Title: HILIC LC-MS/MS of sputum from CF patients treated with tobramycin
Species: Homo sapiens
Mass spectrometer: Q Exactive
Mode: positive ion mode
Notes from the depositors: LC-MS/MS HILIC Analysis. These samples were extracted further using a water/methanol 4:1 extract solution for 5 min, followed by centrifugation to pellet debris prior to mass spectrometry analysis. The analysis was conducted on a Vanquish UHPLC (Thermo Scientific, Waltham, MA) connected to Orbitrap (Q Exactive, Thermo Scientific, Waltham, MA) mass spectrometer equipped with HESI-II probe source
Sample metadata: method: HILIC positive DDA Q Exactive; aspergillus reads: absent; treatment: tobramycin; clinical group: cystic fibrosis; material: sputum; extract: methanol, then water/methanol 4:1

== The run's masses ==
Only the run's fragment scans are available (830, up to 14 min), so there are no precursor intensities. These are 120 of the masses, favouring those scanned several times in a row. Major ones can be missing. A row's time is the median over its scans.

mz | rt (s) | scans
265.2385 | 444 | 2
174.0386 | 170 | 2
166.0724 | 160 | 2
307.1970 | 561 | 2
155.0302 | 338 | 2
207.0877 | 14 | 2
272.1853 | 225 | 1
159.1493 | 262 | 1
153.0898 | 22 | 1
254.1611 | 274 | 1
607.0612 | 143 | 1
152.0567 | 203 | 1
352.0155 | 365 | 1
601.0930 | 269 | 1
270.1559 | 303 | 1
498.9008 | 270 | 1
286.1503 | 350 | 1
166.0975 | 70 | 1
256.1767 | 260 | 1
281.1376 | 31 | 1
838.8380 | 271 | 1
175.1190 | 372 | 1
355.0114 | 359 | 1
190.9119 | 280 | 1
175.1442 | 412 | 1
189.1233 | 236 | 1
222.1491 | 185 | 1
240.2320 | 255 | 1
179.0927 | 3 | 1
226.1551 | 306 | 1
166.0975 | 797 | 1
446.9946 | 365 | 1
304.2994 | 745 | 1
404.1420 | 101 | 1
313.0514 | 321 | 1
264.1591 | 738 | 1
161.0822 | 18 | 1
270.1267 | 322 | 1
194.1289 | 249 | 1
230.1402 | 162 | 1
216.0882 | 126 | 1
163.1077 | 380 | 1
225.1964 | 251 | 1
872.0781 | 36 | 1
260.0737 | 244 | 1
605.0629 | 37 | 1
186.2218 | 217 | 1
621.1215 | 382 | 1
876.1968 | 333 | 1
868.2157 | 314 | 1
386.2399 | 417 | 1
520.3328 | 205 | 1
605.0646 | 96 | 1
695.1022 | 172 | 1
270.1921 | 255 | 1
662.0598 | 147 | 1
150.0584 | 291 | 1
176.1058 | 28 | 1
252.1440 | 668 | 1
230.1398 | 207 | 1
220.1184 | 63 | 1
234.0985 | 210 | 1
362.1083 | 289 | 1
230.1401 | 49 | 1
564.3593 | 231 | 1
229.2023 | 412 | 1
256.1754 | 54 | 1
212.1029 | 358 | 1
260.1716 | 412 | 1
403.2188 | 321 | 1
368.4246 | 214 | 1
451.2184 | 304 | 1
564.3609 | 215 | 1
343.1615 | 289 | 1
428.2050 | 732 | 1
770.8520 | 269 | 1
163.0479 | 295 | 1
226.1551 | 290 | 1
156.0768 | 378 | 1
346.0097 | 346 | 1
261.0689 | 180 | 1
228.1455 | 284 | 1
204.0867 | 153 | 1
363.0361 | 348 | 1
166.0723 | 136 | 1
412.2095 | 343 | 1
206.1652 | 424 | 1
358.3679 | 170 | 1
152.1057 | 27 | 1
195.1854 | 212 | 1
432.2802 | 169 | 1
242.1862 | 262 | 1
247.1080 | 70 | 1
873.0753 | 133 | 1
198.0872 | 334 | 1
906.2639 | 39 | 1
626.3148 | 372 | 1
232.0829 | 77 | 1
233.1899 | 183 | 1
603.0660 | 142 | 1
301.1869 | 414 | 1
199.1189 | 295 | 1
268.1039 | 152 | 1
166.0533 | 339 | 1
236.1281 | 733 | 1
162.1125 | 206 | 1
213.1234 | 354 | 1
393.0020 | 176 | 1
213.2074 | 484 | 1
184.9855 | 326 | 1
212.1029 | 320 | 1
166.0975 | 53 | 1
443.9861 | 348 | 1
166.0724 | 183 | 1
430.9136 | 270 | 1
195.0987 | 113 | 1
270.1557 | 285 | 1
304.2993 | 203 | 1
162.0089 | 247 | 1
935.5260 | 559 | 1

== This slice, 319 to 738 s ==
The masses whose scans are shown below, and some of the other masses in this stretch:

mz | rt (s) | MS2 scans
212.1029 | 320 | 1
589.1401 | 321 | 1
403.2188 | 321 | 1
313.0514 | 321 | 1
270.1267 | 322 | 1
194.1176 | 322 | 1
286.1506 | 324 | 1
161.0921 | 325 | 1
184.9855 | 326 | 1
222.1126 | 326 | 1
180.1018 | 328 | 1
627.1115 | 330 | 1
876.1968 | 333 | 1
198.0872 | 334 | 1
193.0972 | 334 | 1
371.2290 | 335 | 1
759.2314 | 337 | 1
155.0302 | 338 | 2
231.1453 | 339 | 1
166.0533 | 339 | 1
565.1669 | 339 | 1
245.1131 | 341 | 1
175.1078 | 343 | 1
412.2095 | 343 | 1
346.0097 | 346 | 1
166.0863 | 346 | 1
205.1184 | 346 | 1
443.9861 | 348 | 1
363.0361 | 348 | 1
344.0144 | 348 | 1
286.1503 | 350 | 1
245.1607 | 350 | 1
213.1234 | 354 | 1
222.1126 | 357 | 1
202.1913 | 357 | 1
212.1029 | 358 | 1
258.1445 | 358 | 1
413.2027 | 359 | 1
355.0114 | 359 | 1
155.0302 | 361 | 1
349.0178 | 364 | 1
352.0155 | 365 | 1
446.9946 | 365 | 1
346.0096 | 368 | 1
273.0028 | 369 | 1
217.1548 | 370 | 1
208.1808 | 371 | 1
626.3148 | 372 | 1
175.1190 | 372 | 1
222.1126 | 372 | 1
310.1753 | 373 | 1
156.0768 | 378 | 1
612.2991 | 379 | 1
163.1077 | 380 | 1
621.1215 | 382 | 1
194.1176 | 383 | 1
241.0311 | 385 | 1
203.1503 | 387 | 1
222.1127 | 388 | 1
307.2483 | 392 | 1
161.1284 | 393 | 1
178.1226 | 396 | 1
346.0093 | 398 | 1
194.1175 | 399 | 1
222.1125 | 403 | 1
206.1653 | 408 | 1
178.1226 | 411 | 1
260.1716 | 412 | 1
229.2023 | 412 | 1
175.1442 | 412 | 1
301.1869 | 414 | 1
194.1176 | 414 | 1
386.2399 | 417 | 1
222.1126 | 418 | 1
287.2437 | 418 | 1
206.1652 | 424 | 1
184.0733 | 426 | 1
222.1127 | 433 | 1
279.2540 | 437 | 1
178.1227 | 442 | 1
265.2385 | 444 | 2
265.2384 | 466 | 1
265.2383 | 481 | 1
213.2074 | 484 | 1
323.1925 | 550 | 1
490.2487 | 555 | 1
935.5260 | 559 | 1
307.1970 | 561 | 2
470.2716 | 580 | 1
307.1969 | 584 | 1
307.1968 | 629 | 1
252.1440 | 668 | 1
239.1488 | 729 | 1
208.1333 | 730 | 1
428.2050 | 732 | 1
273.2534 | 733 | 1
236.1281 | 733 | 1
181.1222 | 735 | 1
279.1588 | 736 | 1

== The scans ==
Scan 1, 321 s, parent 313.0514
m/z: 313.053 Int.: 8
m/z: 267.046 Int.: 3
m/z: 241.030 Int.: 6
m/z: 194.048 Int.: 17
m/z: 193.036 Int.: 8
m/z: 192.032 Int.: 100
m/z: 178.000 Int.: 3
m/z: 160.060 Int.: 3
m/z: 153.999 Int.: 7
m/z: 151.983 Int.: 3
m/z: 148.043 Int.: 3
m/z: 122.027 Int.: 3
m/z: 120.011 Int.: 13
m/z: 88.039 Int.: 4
Likely formula C9H16N2O6S2 ([M+H]+, ion C9H17N2O6S2+). (p = 0.84).
Candidates for C9H16N2O6S2 [M+H]+, with the chance of each:
CC(O)C(=O)NC(CSSCC(N)C(=O)O)C(=O)O (in silico): 0.17
CC(NC(CSSCC(N)C(=O)O)C(=O)O)C(=O)O: 0.04
not listed: 0.79
Fragment ions:
120.011 C3H6NO2S+
153.999 C3H8NO2S2+
192.032 C6H10NO4S+
194.048 C6H12NO4S+
313.053 C9H17N2O6S2+ (precursor)

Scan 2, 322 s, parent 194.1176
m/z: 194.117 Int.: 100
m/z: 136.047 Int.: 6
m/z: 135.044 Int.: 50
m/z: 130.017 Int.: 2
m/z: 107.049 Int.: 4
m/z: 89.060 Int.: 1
The ion is C11H16NO2+. (p = 0.99).
Fragment ions:
107.049 C7H7O+ (loss of C4H9NO)
135.044 C8H7O2+ (loss of C3H9N)
194.117 C11H16NO2+ (precursor)

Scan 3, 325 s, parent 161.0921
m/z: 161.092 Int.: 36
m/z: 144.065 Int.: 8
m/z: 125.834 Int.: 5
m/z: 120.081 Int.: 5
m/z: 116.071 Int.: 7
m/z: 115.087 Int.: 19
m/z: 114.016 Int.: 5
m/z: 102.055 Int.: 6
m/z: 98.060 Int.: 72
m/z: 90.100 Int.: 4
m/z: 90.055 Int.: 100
Likely formula C6H12N2O3 ([M+H]+, ion C6H13N2O3+). (p = 0.98). Likely class: Carboxylic acids and derivatives.
Candidates for C6H12N2O3 [M+H]+, with the chance of each:
beta-Ala-Ala, CC(NC(=O)CCN)C(=O)O: 0.13
alanyl-L-alanine, CC(N)C(=O)NC(C)C(=O)O: 0.09
not listed: 0.78
Fragment ions:
90.055 C3H8NO2+ (loss of C3H5NO)
98.060 C5H8NO+ (loss of CH5NO2)
102.055 C4H8NO2+ (loss of C2H5NO)
115.087 C5H11N2O+ (loss of CH2O2)
116.071 C5H10NO2+ (loss of CH3NO)
144.065 C6H10NO3+ (loss of NH3)
161.092 C6H13N2O3+ (precursor)

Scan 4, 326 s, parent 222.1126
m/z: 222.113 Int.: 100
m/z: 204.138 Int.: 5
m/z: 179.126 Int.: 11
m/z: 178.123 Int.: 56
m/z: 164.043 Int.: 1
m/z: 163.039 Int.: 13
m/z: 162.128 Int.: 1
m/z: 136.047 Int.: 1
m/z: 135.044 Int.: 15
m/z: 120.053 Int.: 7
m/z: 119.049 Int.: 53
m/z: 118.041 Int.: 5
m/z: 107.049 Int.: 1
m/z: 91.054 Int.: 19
The ion is C12H16NO3+. (p = 1.00).
Fragment ions:
91.054 C7H7+
119.049 C8H7O+
135.044 C8H7O2+ (loss of C4H9NO)
163.039 C9H7O3+ (loss of C3H9N)
178.123 C11H16NO+ (loss of CO2)
222.113 C12H16NO3+ (precursor)

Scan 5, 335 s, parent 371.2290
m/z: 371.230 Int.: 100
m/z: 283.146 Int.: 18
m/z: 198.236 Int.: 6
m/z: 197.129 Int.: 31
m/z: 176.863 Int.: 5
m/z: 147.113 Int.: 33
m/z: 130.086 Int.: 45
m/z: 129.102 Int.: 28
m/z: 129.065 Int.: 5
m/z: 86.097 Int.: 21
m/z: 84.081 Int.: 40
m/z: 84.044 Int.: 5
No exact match. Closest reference: PyroGlu-Pro-Lys, NCCCCC(NC(=O)C1CCCN1C(=O)C1CCC(=O)N1)C(=O)O ([M+H]+ 355.1976), shifted by +16.0313 (+CH4). That gives C17H30N4O5 ([M+H]+). The scaffold is a hypothesis.
Fragment ions:
84.044 C4H6NO+
84.081 C5H10N+
86.097 C5H12N+
129.102 C6H13N2O+
130.086 C6H12NO2+
147.113 C6H15N2O2+
197.129 C10H17N2O2+
371.230 C17H31N4O5+ (precursor)

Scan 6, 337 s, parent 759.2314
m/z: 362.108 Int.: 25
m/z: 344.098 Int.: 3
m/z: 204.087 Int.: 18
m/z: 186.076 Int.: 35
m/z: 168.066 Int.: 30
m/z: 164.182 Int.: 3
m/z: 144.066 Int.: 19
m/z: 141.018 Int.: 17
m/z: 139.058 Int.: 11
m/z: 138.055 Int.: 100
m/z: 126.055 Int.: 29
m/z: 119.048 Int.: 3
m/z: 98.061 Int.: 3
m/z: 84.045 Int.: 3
The ion is C28H43N2O22+. (p = 0.94). Likely class: Organooxygen compounds.
Candidates, with the chance of each:
CC(=O)NC1C(O)OC(CO)C(O)C1OC1OC(C(=O)O)C(OC2OC(CO)C(O)C(OC3OC(C(=O)O)=CC(O)C3O)C2NC(C)=O)C(O)C1O as [M+H]+: 0.18
beta-GlcpA-(1->3)-GlcpNAc-(1->4)-GlcpA-(1->3)-GlcpNAc, CC(=O)NC1C(O)OC(CO)C(O)C1OC1OC(C(=O)O)C(OC2OC(CO)C(O)C(OC3OC(C(=O)O)C(O)C(O)C3O)C2NC(C)=O)C(O)C1O as [M+H-H2O]+: 0.06
CC(=O)NC1C(O)OC(CO)C(OC2OC(C(=O)O)C(OC3OC(CO)C(OC4OC(C(=O)O)=CC(O)C4O)C(O)C3NC(C)=O)C(O)C2O)C1O as [M+H]+: 0.05
not listed: 0.71
Fragment ions:
126.055 C6H8NO2+
138.055 C7H8NO2+
141.018 C6H5O4+
144.066 C6H10NO3+
168.066 C8H10NO3+
186.076 C8H12NO4+
204.087 C8H14NO5+
362.108 C14H20NO10+

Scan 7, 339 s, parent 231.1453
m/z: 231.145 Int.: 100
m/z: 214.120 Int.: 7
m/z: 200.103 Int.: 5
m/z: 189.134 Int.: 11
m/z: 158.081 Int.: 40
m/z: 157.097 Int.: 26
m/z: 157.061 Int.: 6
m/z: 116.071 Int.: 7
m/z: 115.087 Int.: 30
Likely formula C9H18N4O3 ([M+H]+, ion C9H19N4O3+). (p = 0.97). Likely class: Carboxylic acids and derivatives.
Fragment ions:
115.087 C5H11N2O+
116.071 C5H10NO2+
157.061 C6H9N2O3+ (loss of C3H10N2)
157.097 C7H13N2O2+ (loss of C2H6N2O)
158.081 C7H12NO3+ (loss of C2H7N3)
189.134 C7H17N4O2+ (loss of C2H2O)
200.103 C8H14N3O3+ (loss of CH5N)
231.145 C9H19N4O3+ (precursor)

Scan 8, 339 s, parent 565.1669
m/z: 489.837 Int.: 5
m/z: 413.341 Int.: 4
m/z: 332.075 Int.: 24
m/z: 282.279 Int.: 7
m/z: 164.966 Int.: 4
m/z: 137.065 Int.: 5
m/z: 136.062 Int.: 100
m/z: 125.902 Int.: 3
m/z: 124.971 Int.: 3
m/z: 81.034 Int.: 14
Likely formula C20H25N10O8P ([M+H]+, ion C20H26N10O8P+). (p = 0.97).
Candidates for C20H25N10O8P [M+H]+, with the chance of each:
dApdA, Nc1ncnc2c1ncn2C1CC(O)C(COP(=O)(O)OC2CC(n3cnc4c(N)ncnc43)OC2CO)O1: 0.26
Nc1ncnc2c1ncn2C1CC(O)C(COP(=O)(O)OCC2OC(n3cnc4c(N)ncnc43)CC2O)O1: 0.19
not listed: 0.55
Fragment ions:
81.034 C5H5O+
136.062 C5H6N5+

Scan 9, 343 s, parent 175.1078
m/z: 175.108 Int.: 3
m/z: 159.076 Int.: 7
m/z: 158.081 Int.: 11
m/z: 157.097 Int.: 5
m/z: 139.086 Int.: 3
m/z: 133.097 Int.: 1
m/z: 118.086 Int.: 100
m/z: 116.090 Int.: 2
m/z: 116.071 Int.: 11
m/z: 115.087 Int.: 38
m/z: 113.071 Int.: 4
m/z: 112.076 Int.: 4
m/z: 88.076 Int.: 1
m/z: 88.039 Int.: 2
Likely formula C7H14N2O3 ([M+H]+, ion C7H15N2O3+). (p = 0.96). Likely class: Carboxylic acids and derivatives.
Fragment ions:
112.076 C6H10NO+ (loss of CH5NO2)
113.071 C5H9N2O+ (loss of C2H6O2)
115.087 C5H11N2O+ (loss of C2H4O2)
116.071 C5H10NO2+ (loss of C2H5NO)
118.086 C5H12NO2+ (loss of C2H3NO)
157.097 C7H13N2O2+ (loss of H2O)
158.081 C7H12NO3+ (loss of NH3)
159.076 C6H11N2O3+ (loss of CH4)
175.108 C7H15N2O3+ (precursor)

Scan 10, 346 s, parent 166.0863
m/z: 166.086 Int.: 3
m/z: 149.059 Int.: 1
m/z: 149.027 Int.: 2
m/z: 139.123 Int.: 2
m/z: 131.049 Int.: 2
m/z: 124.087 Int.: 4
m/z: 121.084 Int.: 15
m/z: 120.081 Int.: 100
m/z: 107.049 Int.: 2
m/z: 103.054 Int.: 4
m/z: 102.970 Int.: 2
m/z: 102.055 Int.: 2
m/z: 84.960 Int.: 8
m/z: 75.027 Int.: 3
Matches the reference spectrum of Phenylalanine. Formula C9H11NO2, ion [M+H]+, structure NC(Cc1ccccc1)C(=O)O. Compound class: Carboxylic acids and derivatives.
Fragment ions:
103.054 C8H7+ (loss of CH5NO2)
107.049 C7H7O+ (loss of C2H5NO)
120.081 C8H10N+ (loss of CH2O2)
131.049 C9H7O+ (loss of H2O + NH3)
149.059 C9H9O2+ (loss of NH3)
166.086 C9H12NO2+ (precursor)

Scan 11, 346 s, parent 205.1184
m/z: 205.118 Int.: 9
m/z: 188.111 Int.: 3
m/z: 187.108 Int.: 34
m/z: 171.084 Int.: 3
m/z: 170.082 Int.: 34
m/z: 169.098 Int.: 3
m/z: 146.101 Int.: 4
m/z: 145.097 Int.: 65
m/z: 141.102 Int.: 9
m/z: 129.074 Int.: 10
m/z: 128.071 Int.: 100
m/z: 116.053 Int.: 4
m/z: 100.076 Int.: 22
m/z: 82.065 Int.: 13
Likely formula C8H16N2O4 ([M+H]+, ion C8H17N2O4+). (p = 0.99). Likely class: Carboxylic acids and derivatives.
Candidates for C8H16N2O4 [M+H]+, with the chance of each:
2-acetamido-6-amino-5-hydroxyhexanoic acid, CC(=O)NC(CCC(O)CN)C(=O)O (in silico): 0.05
N6-Acetyl-5S-hydroxy-lysine, CC(=O)NCC(O)CCC(N)C(=O)O: 0.05
not listed: 0.90
Fragment ions:
82.065 C5H8N+
100.076 C5H10NO+
128.071 C6H10NO2+ (loss of C2H7NO2)
141.102 C7H13N2O+ (loss of CH2O2 + H2O)
145.097 C6H13N2O2+ (loss of C2H4O2)
170.082 C8H12NO3+ (loss of H2O + NH3)
187.108 C8H15N2O3+ (loss of H2O)
205.118 C8H17N2O4+ (precursor)

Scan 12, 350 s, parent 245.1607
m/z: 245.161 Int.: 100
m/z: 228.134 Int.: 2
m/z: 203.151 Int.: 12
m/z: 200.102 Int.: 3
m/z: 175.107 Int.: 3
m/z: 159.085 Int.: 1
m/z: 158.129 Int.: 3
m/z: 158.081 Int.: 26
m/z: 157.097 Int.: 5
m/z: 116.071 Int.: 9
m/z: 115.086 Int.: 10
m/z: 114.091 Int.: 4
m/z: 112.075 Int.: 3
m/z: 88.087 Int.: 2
Likely formula C10H20N4O3 ([M+H]+, ion C10H21N4O3+). (p = 0.98). Likely class: Carboxylic acids and derivatives.
Candidates for C10H20N4O3 [M+H]+, with the chance of each:
CC(=O)NC(CCCNC(=N)N(C)C)C(=O)O (in silico): 0.11
CCNC(N)=NCCCC(NC(C)=O)C(=O)O: 0.07
CN=C(NC)NCCCC(NC(C)=O)C(=O)O (in silico): 0.04
not listed: 0.78
Fragment ions:
88.087 C3H10N3+
112.075 C6H10NO+
114.091 C6H12NO+
115.086 C5H11N2O+
116.071 C5H10NO2+
157.097 C7H13N2O2+ (loss of C3H8N2O)
158.081 C7H12NO3+ (loss of C3H9N3)
158.129 C7H16N3O+ (loss of C3H5NO2)
175.107 C7H15N2O3+ (loss of C3H6N2)
200.102 C8H14N3O3+ (loss of C2H7N)
203.151 C8H19N4O2+ (loss of C2H2O)
228.134 C10H18N3O3+ (loss of NH3)
245.161 C10H21N4O3+ (precursor)

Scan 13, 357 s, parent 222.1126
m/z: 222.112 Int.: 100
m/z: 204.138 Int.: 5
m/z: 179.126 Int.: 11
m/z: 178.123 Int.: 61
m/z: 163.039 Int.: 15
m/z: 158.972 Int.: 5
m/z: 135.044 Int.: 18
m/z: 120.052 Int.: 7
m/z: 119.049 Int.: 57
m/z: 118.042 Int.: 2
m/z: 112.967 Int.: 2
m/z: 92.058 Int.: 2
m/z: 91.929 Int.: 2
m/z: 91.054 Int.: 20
The ion is C12H16NO3+. (p = 1.00).
Fragment ions:
91.054 C7H7+
119.049 C8H7O+
135.044 C8H7O2+ (loss of C4H9NO)
163.039 C9H7O3+ (loss of C3H9N)
178.123 C11H16NO+ (loss of CO2)
222.112 C12H16NO3+ (precursor)

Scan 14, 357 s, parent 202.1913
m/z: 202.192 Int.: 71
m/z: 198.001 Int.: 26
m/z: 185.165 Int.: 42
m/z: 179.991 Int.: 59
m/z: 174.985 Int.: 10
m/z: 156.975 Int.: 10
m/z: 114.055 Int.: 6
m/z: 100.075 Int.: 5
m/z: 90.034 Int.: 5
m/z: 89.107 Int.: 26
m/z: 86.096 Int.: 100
Likely formula C10H23N3O ([M+H]+, ion C10H24N3O+). (p = 0.96). Likely class: Carboxylic acids and derivatives.
Fragment ions:
86.096 C5H12N+
89.107 C4H13N2+
100.075 C5H10NO+
185.165 C10H21N2O+ (loss of NH3)
202.192 C10H24N3O+ (precursor)

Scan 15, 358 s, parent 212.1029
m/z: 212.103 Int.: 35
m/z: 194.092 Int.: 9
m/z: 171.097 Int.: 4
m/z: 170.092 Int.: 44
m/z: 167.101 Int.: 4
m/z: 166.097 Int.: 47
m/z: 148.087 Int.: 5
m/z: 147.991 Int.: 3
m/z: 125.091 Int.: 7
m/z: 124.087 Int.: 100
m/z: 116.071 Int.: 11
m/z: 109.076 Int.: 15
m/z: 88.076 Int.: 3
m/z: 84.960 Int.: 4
Likely formula C9H13N3O3 ([M+H]+, ion C9H14N3O3+). (p = 1.00). Likely class: Carboxylic acids and derivatives.
Candidates for C9H13N3O3 [M+H]+, with the chance of each:
N-Acetyl-1-methyl-histidine, CC(=O)NC(Cc1cn(C)cn1)C(=O)O: 0.28
not listed: 0.72
Fragment ions:
109.076 C6H9N2+
116.071 C5H10NO2+ (loss of C4H4N2O)
124.087 C6H10N3+ (loss of C3H4O3)
148.087 C8H10N3+ (loss of CH2O2 + H2O)
166.097 C8H12N3O+ (loss of CH2O2)
170.092 C7H12N3O2+ (loss of C2H2O)
194.092 C9H12N3O2+ (loss of H2O)
212.103 C9H14N3O3+ (precursor)

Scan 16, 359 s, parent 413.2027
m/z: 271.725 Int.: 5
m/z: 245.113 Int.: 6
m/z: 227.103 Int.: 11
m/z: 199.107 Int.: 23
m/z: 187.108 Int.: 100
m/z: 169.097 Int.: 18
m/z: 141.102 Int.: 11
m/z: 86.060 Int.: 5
Likely formula C18H28N4O7 ([M+H]+, ion C18H29N4O7+). (p = 0.95).
Candidates for C18H28N4O7 [M+H]+, with the chance of each:
CC(NC(=O)C1CCCN1C(=O)C(CCC(=O)O)NC(=O)C1CCCN1)C(=O)O (in silico): 0.20
not listed: 0.80
Fragment ions:
86.060 C4H8NO+
141.102 C7H13N2O+
169.097 C8H13N2O2+
187.108 C8H15N2O3+
199.107 C9H15N2O3+
227.103 C10H15N2O4+
245.113 C10H17N2O5+

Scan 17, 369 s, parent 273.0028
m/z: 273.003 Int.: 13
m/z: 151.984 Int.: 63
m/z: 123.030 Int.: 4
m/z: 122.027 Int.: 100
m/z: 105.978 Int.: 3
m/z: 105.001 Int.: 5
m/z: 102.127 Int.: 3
Likely formula C6H12N2O4S3 ([M+H]+, ion C6H13N2O4S3+). (p = 0.95). Likely class: Carboxylic acids and derivatives.
Candidates for C6H12N2O4S3 [M+H]+, with the chance of each:
Bis(2-amino-2-carboxyethyl)trisulfide, NC(CSSSCC(N)C(=O)O)C(=O)O: 0.48
NC(CSSC(S)C(N)C(=O)O)C(=O)O: 0.03
NC(CSSCC(N)(S)C(=O)O)C(=O)O: 0.03
not listed: 0.46
Fragment ions:
105.001 C3H5O2S+
122.027 C3H8NO2S+
151.984 C3H6NO2S2+
273.003 C6H13N2O4S3+ (precursor)

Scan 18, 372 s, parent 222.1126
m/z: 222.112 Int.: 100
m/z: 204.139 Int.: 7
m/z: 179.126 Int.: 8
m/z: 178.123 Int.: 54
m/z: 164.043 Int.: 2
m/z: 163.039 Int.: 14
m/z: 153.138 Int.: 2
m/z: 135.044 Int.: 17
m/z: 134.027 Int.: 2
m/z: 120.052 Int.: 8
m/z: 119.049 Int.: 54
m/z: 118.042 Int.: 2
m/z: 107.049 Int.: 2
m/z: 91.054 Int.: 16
The ion is C12H16NO3+. (p = 1.00).
Fragment ions:
91.054 C7H7+
119.049 C8H7O+
135.044 C8H7O2+ (loss of C4H9NO)
163.039 C9H7O3+ (loss of C3H9N)
178.123 C11H16NO+ (loss of CO2)
222.112 C12H16NO3+ (precursor)

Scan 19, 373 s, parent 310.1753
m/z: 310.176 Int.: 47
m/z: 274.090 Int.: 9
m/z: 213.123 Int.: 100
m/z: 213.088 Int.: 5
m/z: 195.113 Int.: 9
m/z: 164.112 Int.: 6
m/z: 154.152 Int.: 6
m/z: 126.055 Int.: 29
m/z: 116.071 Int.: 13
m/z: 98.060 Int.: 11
[M+H]+ of C15H23N3O4; a weak lead is Pro-Pro-Pro, O=C(O)C1CCCN1C(=O)C1CCCN1C(=O)C1CCCN1 or something close to it. This scan alone may not settle the call. (p = 0.64).
Fragment ions:
98.060 C5H8NO+
116.071 C5H10NO2+
126.055 C6H8NO2+
195.113 C10H15N2O2+
213.123 C10H17N2O3+ (loss of C5H7NO)
310.176 C15H24N3O4+ (precursor)

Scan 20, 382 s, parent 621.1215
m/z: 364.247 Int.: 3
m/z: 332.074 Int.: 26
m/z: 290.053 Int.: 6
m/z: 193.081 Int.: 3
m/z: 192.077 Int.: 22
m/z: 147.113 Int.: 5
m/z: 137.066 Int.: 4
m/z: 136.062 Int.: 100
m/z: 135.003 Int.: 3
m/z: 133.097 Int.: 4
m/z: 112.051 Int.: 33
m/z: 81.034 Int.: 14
Likely formula C19H26N8O12P2 ([M+H]+, ion C19H27N8O12P2+). (p = 0.98). Likely class: Pyrimidine nucleotides.
Candidates for C19H26N8O12P2 [M+H]+, with the chance of each:
Nc1ccn(C2CC(OP(=O)(O)OCC3OC(n4cnc5c(N)ncnc54)CC3O)C(COP(=O)(O)O)O2)c(=O)n1 (in silico): 0.16
Nc1ccn(C2CC(O)C(COP(=O)(O)OC3CC(n4cnc5c(N)ncnc54)OC3COP(=O)(O)O)O2)c(=O)n1: 0.09
Nc1ccn(C2COC(COP(=O)(O)OC3C(COP(=O)(O)O)OCC3n3cnc4c(N)ncnc43)C2O)c(=O)n1: 0.05
Nc1ccn(C2CC(OP(=O)(O)OCC3CC(O)C(n4cnc5c(N)ncnc54)O3)C(COP(=O)(O)O)O2)c(=O)n1: 0.04
Nc1ccn(C2CC(OP(=O)(O)O)C(COP(=O)(O)OC3CC(n4cnc5c(N)ncnc54)OC3CO)O2)c(=O)n1: 0.04
not listed: 0.62
Fragment ions:
81.034 C5H5O+
112.051 C4H6N3O+
136.062 C5H6N5+
147.113 C6H15N2O2+

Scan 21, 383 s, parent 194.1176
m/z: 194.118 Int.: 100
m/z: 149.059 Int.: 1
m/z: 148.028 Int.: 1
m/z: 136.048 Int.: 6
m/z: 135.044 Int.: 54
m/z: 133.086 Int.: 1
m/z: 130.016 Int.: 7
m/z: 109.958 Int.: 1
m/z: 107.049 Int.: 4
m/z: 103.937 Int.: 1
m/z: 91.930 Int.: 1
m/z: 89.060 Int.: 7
The ion is C11H16NO2+. (p = 0.99).
Fragment ions:
107.049 C7H7O+ (loss of C4H9NO)
135.044 C8H7O2+ (loss of C3H9N)
194.118 C11H16NO2+ (precursor)

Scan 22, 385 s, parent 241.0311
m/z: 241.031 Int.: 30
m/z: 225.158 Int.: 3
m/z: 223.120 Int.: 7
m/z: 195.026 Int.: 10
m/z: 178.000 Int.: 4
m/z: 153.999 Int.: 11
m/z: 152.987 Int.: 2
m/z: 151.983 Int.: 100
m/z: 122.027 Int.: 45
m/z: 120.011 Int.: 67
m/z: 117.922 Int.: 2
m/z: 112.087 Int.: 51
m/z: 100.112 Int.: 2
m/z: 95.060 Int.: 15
Cystine, NC(CSSCC(N)C(=O)O)C(=O)O; C6H12N2O4S2, [M+H]+. No standard was run. (p = 0.98).
Candidates for C6H12N2O4S2 [M+H]+, with the chance of each:
Cystine, NC(CSSCC(N)C(=O)O)C(=O)O: 0.98
not listed: 0.02
Fragment ions:
95.060 C5H7N2+
120.011 C3H6NO2S+
122.027 C3H8NO2S+
151.983 C3H6NO2S2+ (loss of C3H7NO2)
153.999 C3H8NO2S2+ (loss of C3H5NO2)
178.000 C5H8NO2S2+ (loss of CH5NO2)
195.026 C5H11N2O2S2+ (loss of CH2O2)
241.031 C6H13N2O4S2+ (precursor)

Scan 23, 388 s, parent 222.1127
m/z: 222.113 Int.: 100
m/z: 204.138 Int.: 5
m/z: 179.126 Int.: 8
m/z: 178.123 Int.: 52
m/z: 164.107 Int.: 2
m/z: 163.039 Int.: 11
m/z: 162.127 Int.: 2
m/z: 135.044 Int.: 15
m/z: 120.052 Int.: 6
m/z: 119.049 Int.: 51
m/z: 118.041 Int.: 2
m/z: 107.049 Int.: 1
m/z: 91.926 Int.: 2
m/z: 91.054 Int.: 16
The ion is C12H16NO3+. (p = 1.00).
Fragment ions:
91.054 C7H7+
119.049 C8H7O+
135.044 C8H7O2+ (loss of C4H9NO)
163.039 C9H7O3+ (loss of C3H9N)
164.107 C10H14NO+ (loss of C2H2O2)
178.123 C11H16NO+ (loss of CO2)
222.113 C12H16NO3+ (precursor)

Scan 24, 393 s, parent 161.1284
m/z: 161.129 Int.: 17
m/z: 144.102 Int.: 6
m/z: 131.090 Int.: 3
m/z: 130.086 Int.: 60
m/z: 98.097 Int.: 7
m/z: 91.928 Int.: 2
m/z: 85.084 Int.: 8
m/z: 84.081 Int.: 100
C7H16N2O2, seen as [M+H]+. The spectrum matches N-Methyllysine, CNCCCCC(N)C(=O)O (MSI level 2).
Fragment ions:
84.081 C5H10N+ (loss of C2H7NO2)
98.097 C6H12N+ (loss of CH5NO2)
130.086 C6H12NO2+ (loss of CH5N)
144.102 C7H14NO2+ (loss of NH3)
161.129 C7H17N2O2+ (precursor)

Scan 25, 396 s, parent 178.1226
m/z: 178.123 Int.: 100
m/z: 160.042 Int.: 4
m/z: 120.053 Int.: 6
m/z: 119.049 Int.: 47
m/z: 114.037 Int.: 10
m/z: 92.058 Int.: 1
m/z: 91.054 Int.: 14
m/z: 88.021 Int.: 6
The ion is C11H16NO+. (p = 1.00).
Fragment ions:
91.054 C7H7+ (loss of C4H9NO)
119.049 C8H7O+ (loss of C3H9N)
178.123 C11H16NO+ (precursor)

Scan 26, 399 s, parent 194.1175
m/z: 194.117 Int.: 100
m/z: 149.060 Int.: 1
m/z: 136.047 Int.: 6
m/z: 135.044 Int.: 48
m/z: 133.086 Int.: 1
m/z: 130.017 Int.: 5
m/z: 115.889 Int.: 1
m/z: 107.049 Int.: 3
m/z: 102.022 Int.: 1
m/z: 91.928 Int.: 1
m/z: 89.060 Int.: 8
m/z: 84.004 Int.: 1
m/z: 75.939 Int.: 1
The ion is C11H16NO2+. (p = 0.99).
Fragment ions:
107.049 C7H7O+ (loss of C4H9NO)
135.044 C8H7O2+ (loss of C3H9N)
194.117 C11H16NO2+ (precursor)

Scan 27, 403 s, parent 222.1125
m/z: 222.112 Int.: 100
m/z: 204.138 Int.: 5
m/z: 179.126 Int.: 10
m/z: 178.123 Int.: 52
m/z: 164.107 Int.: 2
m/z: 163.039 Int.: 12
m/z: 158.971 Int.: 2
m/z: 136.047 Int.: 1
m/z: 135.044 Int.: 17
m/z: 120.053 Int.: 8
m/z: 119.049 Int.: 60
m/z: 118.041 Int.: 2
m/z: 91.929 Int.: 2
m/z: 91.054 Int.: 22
The ion is C12H16NO3+. (p = 1.00).
Fragment ions:
91.054 C7H7+
119.049 C8H7O+
135.044 C8H7O2+ (loss of C4H9NO)
163.039 C9H7O3+ (loss of C3H9N)
178.123 C11H16NO+ (loss of CO2)
222.112 C12H16NO3+ (precursor)

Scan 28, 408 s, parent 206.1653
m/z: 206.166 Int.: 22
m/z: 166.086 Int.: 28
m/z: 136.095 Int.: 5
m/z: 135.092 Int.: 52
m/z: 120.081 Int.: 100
The ion is C12H20N3+. (p = 0.96).
Fragment ions:
120.081 C8H10N+ (loss of C4H10N2)
135.092 C8H11N2+ (loss of C4H9N)
206.166 C12H20N3+ (precursor)

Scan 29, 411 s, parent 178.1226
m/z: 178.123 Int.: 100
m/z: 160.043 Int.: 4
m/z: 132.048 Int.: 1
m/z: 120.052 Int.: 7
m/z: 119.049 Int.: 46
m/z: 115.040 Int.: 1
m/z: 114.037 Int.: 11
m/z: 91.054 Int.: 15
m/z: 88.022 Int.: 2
The ion is C11H16NO+. (p = 1.00).
Fragment ions:
91.054 C7H7+ (loss of C4H9NO)
119.049 C8H7O+ (loss of C3H9N)
178.123 C11H16NO+ (precursor)

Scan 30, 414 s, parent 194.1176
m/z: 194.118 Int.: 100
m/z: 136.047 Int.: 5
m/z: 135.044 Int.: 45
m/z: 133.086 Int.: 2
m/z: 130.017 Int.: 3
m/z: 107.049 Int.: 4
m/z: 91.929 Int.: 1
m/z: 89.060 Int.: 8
The ion is C11H16NO2+. (p = 0.99).
Fragment ions:
107.049 C7H7O+ (loss of C4H9NO)
135.044 C8H7O2+ (loss of C3H9N)
194.118 C11H16NO2+ (precursor)

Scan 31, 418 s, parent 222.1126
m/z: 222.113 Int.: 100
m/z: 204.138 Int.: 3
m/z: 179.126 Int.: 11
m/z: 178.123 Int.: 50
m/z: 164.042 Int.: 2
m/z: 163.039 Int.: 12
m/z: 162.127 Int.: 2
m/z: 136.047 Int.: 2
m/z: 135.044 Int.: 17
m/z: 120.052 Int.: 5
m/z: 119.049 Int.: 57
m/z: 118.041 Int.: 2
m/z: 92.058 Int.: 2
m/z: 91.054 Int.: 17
The ion is C12H16NO3+. (p = 1.00).
Fragment ions:
91.054 C7H7+
119.049 C8H7O+
135.044 C8H7O2+ (loss of C4H9NO)
163.039 C9H7O3+ (loss of C3H9N)
178.123 C11H16NO+ (loss of CO2)
222.113 C12H16NO3+ (precursor)

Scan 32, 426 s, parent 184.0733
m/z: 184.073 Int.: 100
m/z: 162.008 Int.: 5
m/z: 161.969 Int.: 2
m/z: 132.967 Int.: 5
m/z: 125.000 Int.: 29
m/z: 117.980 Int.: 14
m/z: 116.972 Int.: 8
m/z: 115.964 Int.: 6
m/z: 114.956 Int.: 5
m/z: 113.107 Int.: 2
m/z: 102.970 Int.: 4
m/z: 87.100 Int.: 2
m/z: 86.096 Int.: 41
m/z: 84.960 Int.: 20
The ion is C5H15NO4P+. (p = 1.00).
Fragment ions:
86.096 C5H12N+ (loss of H3PO4)
125.000 C2H6O4P+ (loss of C3H9N)
184.073 C5H15NO4P+ (precursor)

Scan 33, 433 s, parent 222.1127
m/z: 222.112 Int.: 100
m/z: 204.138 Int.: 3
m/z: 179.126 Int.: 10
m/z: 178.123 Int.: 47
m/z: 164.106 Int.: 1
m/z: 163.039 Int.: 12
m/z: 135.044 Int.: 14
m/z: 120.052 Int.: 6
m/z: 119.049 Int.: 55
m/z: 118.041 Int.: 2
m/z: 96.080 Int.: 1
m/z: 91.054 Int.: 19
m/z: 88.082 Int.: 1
The ion is C12H16NO3+. (p = 1.00).
Fragment ions:
91.054 C7H7+
119.049 C8H7O+
135.044 C8H7O2+ (loss of C4H9NO)
163.039 C9H7O3+ (loss of C3H9N)
178.123 C11H16NO+ (loss of CO2)
222.112 C12H16NO3+ (precursor)

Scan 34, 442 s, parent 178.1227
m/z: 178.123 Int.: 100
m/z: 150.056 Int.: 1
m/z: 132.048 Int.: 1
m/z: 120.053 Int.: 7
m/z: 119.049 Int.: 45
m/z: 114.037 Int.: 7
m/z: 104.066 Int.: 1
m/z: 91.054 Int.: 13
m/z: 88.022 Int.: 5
The ion is C11H16NO+. (p = 1.00).
Fragment ions:
91.054 C7H7+ (loss of C4H9NO)
119.049 C8H7O+ (loss of C3H9N)
178.123 C11H16NO+ (precursor)

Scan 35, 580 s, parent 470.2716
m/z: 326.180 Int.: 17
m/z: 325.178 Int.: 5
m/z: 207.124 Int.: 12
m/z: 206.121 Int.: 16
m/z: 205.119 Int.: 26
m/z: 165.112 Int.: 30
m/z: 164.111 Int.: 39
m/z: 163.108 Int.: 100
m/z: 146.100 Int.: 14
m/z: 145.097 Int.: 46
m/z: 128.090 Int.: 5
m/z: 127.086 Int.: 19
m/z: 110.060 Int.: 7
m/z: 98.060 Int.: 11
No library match. Formula: undetermined. Low-mass fragments fit 163.108 C6H15N2O3+, 145.097 C6H13N2O2+, 127.086 C6H11N2O+, 110.060 C6H8NO+, 98.060 C5H8NO+.

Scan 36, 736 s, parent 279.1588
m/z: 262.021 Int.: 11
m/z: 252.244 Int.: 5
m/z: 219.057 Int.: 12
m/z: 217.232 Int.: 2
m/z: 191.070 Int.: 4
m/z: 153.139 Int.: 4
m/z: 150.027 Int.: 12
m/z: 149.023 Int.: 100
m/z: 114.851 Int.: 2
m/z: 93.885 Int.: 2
Likely formula C16H22O4 ([M+H]+, ion C16H23O4+). (p = 0.97).
Fragment ions:
149.023 C8H5O3+
191.070 C11H11O3+ (loss of C5H12O)

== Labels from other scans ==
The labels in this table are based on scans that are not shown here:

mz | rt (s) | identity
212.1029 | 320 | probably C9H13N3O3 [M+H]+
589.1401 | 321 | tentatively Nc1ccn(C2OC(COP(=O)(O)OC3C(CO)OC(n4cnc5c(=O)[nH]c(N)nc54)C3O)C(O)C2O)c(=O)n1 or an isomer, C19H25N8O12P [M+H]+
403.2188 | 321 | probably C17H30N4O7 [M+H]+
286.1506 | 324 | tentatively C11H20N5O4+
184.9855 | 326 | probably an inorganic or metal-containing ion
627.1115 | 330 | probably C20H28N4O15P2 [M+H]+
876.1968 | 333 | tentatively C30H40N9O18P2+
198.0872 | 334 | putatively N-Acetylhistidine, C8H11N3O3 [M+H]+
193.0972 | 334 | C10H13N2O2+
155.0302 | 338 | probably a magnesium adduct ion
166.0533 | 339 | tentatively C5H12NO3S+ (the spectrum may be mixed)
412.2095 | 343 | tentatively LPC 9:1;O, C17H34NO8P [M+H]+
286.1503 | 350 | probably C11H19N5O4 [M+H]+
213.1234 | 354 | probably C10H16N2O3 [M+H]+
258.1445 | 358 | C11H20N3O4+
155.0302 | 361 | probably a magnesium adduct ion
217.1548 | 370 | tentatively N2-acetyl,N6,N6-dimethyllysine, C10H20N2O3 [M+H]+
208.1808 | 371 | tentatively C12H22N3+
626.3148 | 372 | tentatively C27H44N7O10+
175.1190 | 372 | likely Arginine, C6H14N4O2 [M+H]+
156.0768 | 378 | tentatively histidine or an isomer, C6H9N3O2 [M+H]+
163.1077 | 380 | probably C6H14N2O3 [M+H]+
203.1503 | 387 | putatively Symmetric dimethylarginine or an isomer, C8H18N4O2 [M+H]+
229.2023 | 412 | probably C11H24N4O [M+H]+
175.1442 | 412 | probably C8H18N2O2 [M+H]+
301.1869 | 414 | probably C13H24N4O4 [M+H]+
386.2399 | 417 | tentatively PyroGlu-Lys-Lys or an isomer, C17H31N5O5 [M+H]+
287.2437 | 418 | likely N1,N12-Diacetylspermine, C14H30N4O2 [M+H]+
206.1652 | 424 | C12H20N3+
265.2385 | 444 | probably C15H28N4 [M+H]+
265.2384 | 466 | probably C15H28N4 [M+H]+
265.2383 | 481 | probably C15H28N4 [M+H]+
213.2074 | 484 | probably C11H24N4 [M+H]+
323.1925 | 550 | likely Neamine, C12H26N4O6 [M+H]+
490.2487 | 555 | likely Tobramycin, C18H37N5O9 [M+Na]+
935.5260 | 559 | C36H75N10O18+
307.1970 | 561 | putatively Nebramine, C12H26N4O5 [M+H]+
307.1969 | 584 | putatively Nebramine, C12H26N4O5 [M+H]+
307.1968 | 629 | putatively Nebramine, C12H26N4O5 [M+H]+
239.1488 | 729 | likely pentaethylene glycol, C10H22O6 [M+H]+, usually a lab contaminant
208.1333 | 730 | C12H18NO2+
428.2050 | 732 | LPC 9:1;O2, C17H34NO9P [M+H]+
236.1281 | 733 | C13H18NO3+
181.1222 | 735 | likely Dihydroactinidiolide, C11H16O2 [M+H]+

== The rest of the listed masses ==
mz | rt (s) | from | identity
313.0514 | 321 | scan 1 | probably C9H16N2O6S2 [M+H]+
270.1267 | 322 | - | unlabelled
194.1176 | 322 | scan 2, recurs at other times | C11H16NO2+ (perhaps background, or a peak's tail)
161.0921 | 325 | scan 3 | probably C6H12N2O3 [M+H]+
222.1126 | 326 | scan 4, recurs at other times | C12H16NO3+ (perhaps background, or a peak's tail)
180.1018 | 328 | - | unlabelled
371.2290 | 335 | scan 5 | probably C17H30N4O5 [M+H]+
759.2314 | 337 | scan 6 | C28H43N2O22+
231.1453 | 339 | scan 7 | probably C9H18N4O3 [M+H]+
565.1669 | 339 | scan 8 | probably C20H25N10O8P [M+H]+
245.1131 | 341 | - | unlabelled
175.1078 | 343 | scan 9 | probably C7H14N2O3 [M+H]+
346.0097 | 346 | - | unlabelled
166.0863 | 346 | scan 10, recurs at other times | putatively Phenylalanine, C9H11NO2 [M+H]+ (perhaps background, or a peak's tail)
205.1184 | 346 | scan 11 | probably C8H16N2O4 [M+H]+
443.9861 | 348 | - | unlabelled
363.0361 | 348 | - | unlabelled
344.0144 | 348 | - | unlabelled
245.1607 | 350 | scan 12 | probably C10H20N4O3 [M+H]+
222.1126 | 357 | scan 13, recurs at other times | C12H16NO3+ (perhaps background, or a peak's tail)
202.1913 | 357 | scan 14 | probably C10H23N3O [M+H]+
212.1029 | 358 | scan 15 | probably C9H13N3O3 [M+H]+
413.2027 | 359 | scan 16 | probably C18H28N4O7 [M+H]+
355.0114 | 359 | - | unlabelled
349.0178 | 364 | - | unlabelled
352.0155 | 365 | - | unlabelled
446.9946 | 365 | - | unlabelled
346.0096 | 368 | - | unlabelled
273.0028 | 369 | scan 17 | probably C6H12N2O4S3 [M+H]+
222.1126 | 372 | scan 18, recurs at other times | C12H16NO3+ (perhaps background, or a peak's tail)
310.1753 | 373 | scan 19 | tentatively Pro-Pro-Pro or an isomer, C15H23N3O4 [M+H]+
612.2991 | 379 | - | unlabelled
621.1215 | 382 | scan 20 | probably C19H26N8O12P2 [M+H]+
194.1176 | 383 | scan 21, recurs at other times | C11H16NO2+ (perhaps background, or a peak's tail)
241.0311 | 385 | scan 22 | Cystine, C6H12N2O4S2 [M+H]+
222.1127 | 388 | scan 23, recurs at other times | C12H16NO3+ (perhaps background, or a peak's tail)
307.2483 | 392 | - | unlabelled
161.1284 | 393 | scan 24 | putatively N-Methyllysine, C7H16N2O2 [M+H]+
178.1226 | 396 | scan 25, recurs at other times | C11H16NO+ (perhaps background, or a peak's tail)
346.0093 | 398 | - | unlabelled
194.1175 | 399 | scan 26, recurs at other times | C11H16NO2+ (perhaps background, or a peak's tail)
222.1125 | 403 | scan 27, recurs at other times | C12H16NO3+ (perhaps background, or a peak's tail)
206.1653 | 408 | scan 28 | C12H20N3+
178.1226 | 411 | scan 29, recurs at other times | C11H16NO+ (perhaps background, or a peak's tail)
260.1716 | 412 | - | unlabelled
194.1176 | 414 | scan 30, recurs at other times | C11H16NO2+ (perhaps background, or a peak's tail)
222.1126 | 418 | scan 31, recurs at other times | C12H16NO3+ (perhaps background, or a peak's tail)
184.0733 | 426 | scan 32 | C5H15NO4P+
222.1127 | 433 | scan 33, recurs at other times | C12H16NO3+ (perhaps background, or a peak's tail)
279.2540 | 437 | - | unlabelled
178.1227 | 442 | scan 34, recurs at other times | C11H16NO+ (perhaps background, or a peak's tail)
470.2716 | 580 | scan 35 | unlabelled
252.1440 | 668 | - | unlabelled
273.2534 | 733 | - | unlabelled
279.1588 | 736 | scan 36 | probably C16H22O4 [M+H]+